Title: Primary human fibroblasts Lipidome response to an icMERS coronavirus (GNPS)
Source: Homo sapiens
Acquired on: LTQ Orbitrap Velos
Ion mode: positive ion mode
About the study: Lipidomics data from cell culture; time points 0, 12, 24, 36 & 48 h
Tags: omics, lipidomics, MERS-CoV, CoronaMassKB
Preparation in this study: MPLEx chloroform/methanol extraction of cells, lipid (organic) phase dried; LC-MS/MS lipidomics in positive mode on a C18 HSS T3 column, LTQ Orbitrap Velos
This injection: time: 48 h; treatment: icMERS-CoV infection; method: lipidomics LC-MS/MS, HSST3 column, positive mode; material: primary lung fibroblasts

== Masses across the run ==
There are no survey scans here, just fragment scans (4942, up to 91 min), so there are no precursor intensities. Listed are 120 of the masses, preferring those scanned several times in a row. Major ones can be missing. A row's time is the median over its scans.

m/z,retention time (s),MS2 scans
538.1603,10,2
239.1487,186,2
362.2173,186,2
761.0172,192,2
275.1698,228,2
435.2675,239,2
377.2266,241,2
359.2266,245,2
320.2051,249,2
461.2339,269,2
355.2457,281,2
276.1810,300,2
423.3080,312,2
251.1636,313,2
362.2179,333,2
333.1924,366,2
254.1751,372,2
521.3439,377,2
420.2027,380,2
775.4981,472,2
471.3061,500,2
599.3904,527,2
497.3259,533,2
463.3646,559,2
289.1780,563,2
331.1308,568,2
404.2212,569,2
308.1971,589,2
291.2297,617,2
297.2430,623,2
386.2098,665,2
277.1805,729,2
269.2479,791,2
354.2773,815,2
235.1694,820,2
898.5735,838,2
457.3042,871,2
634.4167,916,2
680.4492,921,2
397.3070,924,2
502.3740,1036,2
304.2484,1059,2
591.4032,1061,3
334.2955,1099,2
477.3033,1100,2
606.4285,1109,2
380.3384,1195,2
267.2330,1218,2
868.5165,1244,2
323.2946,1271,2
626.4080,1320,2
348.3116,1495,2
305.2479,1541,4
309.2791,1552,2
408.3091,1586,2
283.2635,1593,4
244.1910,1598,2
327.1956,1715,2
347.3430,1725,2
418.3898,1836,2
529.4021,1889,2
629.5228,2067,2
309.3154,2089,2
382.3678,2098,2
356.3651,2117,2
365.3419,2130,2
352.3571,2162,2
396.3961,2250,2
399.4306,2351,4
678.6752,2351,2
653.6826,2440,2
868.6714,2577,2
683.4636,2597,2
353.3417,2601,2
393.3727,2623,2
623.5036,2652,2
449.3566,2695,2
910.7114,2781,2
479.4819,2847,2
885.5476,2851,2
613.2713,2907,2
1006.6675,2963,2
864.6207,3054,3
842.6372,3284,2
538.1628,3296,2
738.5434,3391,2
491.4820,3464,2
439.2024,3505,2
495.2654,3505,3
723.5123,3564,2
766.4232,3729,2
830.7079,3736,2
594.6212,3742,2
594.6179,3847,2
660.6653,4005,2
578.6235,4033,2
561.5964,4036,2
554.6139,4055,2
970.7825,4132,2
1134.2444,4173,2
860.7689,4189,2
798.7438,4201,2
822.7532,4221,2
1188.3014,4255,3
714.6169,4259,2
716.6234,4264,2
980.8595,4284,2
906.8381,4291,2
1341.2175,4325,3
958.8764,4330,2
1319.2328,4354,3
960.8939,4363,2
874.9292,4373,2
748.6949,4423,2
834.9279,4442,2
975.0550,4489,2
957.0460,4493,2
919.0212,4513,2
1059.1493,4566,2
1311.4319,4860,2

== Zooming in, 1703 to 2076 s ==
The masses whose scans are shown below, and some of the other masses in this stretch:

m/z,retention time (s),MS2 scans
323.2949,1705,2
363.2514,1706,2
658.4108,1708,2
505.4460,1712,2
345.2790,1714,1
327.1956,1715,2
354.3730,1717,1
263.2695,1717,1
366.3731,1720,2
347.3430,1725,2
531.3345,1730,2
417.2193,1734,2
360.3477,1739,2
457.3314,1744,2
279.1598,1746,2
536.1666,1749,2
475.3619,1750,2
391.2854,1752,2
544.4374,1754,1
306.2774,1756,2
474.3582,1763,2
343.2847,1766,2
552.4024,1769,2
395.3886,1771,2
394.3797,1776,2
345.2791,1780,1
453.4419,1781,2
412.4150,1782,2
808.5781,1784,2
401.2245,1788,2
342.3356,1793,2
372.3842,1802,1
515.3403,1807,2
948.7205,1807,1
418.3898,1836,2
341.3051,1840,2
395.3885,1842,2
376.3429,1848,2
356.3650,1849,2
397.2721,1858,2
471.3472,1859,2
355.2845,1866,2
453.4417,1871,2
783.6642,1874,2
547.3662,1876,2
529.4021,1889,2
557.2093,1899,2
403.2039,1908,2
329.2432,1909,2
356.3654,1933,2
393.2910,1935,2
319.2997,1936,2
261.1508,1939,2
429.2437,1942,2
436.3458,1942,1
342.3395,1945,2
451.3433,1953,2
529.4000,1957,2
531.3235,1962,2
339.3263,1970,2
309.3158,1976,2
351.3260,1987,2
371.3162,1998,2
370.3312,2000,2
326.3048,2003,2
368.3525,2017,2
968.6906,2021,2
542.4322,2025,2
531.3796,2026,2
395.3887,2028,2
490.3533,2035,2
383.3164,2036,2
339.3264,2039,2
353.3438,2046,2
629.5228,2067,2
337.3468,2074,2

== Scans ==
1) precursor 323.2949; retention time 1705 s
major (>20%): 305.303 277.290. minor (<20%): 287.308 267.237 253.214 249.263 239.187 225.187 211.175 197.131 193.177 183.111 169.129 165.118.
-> Ion formula probably C21H39O2+. Some main peaks are unassigned, so the spectrum may be mixed.

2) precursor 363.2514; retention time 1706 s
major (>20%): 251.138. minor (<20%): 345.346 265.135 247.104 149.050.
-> The ion is C20H36NaO4+. This scan alone may not settle the call.

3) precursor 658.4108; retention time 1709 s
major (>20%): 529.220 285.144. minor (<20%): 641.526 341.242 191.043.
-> Ion formula probably C41H56NO6+. This scan alone may not settle the call. Some main peaks are unassigned, so the spectrum may be mixed.

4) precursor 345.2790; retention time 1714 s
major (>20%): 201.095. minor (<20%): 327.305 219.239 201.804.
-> Ion formula probably C23H37O2+. This scan alone may not settle the call. Some main peaks are unassigned, so the spectrum may be mixed.

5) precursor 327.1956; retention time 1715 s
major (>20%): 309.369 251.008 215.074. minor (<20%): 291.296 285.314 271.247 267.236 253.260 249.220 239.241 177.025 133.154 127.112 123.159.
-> The ion is C21H27O3+. This scan alone may not settle the call.

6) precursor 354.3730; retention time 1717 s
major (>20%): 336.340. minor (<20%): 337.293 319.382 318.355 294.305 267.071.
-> Ion formula probably C23H48NO+.

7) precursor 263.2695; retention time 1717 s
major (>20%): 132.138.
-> Ion formula probably C14H35N2O2+.
Peak formulas, by exact mass: 132.138 C7H18NO+

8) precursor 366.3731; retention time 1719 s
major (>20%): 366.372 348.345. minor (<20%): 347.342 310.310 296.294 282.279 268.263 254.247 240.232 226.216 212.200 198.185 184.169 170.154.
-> The ion is C24H48NO+. Class: Fatty Acyls.
Peak formulas, by exact mass: 170.154 C10H20NO+; 184.169 C11H22NO+; 198.185 C12H24NO+; 212.200 C13H26NO+; 226.216 C14H28NO+; 240.232 C15H30NO+; 254.247 C16H32NO+; 268.263 C17H34NO+; 282.279 C18H36NO+; 296.294 C19H38NO+; 310.310 C20H40NO+; 366.372 precursor

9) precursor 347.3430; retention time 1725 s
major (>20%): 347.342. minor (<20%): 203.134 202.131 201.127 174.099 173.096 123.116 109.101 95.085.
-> By mass alone: 123.116 C9H15+, 109.101 C8H13+, 95.085 C7H11+.

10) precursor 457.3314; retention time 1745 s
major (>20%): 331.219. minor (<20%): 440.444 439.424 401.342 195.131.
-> Ion formula probably C29H45O4+. This scan alone may not settle the call. Some main peaks are unassigned, so the spectrum may be mixed.

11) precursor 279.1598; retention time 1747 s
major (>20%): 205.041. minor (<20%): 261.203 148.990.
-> The ion is C16H23O4+. This scan alone may not settle the call. Some main peaks are unassigned, so the spectrum may be mixed.

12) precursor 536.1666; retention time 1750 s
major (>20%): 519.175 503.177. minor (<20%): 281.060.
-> Likely siloxane background ion. This scan alone may not settle the call.

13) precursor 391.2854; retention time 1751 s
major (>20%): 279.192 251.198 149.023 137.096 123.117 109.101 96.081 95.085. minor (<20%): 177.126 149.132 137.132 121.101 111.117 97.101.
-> Likely formula C24H38O4 ([M+H]+, ion C24H39O4+).
Peak formulas, by exact mass: 95.085 C7H11+; 97.101 C7H13+; 109.101 C8H13+; 111.117 C8H15+; 121.101 C9H13+; 123.117 C9H15+; 137.096 C9H13O+; 137.132 C10H17+; 149.023 C8H5O3+; 149.132 C11H17+

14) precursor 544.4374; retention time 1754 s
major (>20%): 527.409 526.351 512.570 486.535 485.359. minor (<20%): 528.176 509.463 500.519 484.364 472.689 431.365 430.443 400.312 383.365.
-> Ion formula probably C34H58NO4+.

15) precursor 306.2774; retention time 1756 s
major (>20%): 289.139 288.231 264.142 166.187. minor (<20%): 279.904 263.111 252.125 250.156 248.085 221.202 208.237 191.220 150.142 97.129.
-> Ion formula probably C18H37NNaO+. Another ion of the same compound would help confirm this.

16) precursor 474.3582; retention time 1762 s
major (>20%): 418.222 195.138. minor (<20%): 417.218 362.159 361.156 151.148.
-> Likely formula C29H44O4 ([M+NH4]+, ion C29H48NO4+).
Peak formulas, by exact mass: 151.148 C11H19+; 195.138 C12H19O2+

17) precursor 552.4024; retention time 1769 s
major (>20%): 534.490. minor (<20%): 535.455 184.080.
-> The ion is C28H59NO7P+.

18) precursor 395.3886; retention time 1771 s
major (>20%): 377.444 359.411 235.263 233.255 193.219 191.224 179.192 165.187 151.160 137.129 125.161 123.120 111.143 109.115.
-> The ion is C26H51O2+. This scan alone may not settle the call. Some main peaks are unassigned, so the spectrum may be mixed.

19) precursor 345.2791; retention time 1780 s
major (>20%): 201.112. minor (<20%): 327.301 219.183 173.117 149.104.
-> The ion is C23H37O2+. This scan alone may not settle the call. Some main peaks are unassigned, so the spectrum may be mixed.

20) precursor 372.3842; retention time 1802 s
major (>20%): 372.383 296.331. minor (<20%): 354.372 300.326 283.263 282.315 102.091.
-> Likely formula C23H49NO2 ([M+H]+, ion C23H50NO2+).
Peak formulas, by exact mass: 102.091 C5H12NO+; 282.315 C19H40N+; 296.331 C20H42N+; 300.326 C19H42NO+; 354.372 C23H48NO+; 372.383 precursor

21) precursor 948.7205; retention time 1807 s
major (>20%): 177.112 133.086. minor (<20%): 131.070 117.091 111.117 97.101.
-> Likely formula C48H98O16 ([M+NH4]+, ion C48H102NO16+). Class: Organooxygen compounds.
Peak formulas, by exact mass: 97.101 C7H13+; 111.117 C8H15+; 117.091 C6H13O2+; 131.070 C6H11O3+; 133.086 C6H13O3+; 177.112 C8H17O4+
Ranked candidates for C48H98O16 [M+NH4]+: CCCCCCCCCCCCCCCCCCOCCOCCOCCOCCOCCOCCOCCOCCOCCOCCOCCOCCOCCOCCOCCO, p=0.60; other, p=0.40

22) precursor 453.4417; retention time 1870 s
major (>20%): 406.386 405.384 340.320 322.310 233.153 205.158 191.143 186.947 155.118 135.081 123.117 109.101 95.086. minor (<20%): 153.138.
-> By mass alone: 153.138 C9H17N2+, 123.117 C9H15+, 109.101 C8H13+, 95.086 C7H11+.

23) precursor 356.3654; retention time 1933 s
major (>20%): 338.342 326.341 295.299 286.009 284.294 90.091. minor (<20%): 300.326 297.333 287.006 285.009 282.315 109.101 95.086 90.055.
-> By mass alone: 109.101 C8H13+, 95.086 C7H11+, 90.091 C4H12NO+, 90.055 C3H8NO2+.

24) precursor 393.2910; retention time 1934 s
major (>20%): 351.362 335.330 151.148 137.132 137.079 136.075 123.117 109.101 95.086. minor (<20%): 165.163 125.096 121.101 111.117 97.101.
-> By mass alone: 165.163 C12H21+, 151.148 C11H19+, 137.132 C10H17+, 123.117 C9H15+, 121.101 C9H13+, 111.117 C8H15+, 109.101 C8H13+, 97.101 C7H13+, 95.086 C7H11+.

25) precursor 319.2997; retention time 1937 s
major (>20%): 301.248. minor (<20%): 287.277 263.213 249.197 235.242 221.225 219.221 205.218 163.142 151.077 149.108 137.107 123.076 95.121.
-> The ion is C22H39O+. This scan alone may not settle the call. Some main peaks are unassigned, so the spectrum may be mixed.

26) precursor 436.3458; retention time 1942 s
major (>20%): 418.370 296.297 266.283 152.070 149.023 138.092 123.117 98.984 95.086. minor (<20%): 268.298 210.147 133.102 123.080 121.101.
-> By mass alone: 133.102 C10H13+, 123.117 C9H15+, 121.101 C9H13+, 95.086 C7H11+.

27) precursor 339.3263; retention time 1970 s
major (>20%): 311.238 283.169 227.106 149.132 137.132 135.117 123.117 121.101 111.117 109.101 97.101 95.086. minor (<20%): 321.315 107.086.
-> Likely formula C22H42O2 ([M+H]+, ion C22H43O2+).
Peak formulas, by exact mass: 95.086 C7H11+; 97.101 C7H13+; 107.086 C8H11+; 109.101 C8H13+; 111.117 C8H15+; 121.101 C9H13+; 123.117 C9H15+; 135.117 C10H15+; 137.132 C10H17+; 149.132 C11H17+; 321.315 C22H41O+

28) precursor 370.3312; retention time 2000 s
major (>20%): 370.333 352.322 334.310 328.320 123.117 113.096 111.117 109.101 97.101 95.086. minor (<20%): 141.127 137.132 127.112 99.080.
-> Likely formula C22H43NO3 ([M+H]+, ion C22H44NO3+).
Peak formulas, by exact mass: 95.086 C7H11+; 97.101 C7H13+; 99.080 C6H11O+; 109.101 C8H13+; 111.117 C8H15+; 113.096 C7H13O+; 123.117 C9H15+; 127.112 C8H15O+; 137.132 C10H17+; 141.127 C9H17O+; 328.320 C20H42NO2+; 334.310 C22H40NO+; 352.322 C22H42NO2+; 370.333 precursor

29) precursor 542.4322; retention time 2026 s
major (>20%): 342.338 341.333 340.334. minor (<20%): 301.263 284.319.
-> Formula candidates: C31H61NO4P+, score 0.12.

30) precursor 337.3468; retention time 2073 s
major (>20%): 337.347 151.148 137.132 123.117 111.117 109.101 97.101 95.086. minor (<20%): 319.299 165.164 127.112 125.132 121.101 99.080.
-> The ion is C23H45O+.
Peak formulas, by exact mass: 95.086 C7H11+; 97.101 C7H13+; 99.080 C6H11O+; 109.101 C8H13+; 111.117 C8H15+; 121.101 C9H13+; 123.117 C9H15+; 125.132 C9H17+; 127.112 C8H15O+; 137.132 C10H17+; 151.148 C11H19+; 165.164 C12H21+; 337.347 precursor

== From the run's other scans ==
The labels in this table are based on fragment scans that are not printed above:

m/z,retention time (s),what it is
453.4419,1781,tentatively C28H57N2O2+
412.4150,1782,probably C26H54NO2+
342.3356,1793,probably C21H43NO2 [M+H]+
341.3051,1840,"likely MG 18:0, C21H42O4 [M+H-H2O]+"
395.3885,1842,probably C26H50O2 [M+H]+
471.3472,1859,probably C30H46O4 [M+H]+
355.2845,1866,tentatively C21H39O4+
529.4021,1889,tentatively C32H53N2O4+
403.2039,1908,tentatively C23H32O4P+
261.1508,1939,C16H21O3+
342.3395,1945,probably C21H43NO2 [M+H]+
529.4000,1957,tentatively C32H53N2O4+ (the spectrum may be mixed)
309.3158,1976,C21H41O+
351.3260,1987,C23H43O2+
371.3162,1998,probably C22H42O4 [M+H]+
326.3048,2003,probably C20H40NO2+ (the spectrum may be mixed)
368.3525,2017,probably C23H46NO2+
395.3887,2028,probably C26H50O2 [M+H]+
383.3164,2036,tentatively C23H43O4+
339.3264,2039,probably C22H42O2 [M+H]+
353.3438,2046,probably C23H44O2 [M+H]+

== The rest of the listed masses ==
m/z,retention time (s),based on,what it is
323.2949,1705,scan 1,tentatively C21H39O2+ (the spectrum may be mixed)
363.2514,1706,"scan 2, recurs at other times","probably C20H36NaO4+ (perhaps background, or a peak's tail)"
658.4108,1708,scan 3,tentatively C41H56NO6+ (the spectrum may be mixed)
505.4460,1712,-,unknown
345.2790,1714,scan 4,tentatively C23H37O2+ (the spectrum may be mixed)
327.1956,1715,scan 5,probably C21H27O3+
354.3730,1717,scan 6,tentatively C23H48NO+
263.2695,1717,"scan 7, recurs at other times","tentatively C14H35N2O2+ (perhaps background, or a peak's tail)"
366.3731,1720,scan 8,C24H48NO+
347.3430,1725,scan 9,unknown
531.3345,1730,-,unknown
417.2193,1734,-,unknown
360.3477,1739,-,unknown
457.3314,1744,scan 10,tentatively C29H45O4+ (the spectrum may be mixed)
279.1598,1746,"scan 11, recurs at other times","probably C16H23O4+ (the spectrum may be mixed) (perhaps background, or a peak's tail)"
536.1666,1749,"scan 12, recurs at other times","probably a siloxane background ion (perhaps background, or a peak's tail)"
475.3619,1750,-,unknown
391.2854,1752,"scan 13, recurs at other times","probably C24H38O4 [M+H]+ (perhaps background, or a peak's tail)"
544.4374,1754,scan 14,tentatively C34H58NO4+
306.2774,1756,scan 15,tentatively C18H37NNaO+
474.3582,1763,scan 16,probably C29H44O4 [M+NH4]+
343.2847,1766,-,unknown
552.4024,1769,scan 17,probably C28H59NO7P+
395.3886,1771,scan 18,probably C26H51O2+ (the spectrum may be mixed)
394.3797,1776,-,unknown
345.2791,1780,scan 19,probably C23H37O2+ (the spectrum may be mixed)
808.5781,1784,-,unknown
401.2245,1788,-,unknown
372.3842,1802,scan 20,probably C23H49NO2 [M+H]+
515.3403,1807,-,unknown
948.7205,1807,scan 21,probably C48H98O16 [M+NH4]+
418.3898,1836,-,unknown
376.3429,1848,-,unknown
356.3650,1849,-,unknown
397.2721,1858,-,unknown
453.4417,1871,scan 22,unknown
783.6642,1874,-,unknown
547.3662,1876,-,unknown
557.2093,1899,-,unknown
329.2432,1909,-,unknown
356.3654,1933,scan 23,unknown
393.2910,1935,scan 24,unknown
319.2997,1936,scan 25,probably C22H39O+ (the spectrum may be mixed)
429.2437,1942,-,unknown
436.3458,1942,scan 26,unknown
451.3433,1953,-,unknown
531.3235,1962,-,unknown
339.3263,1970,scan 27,probably C22H42O2 [M+H]+
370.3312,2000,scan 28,probably C22H43NO3 [M+H]+
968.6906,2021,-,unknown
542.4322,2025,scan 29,unknown
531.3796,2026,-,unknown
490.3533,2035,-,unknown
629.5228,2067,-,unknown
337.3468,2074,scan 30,C23H45O+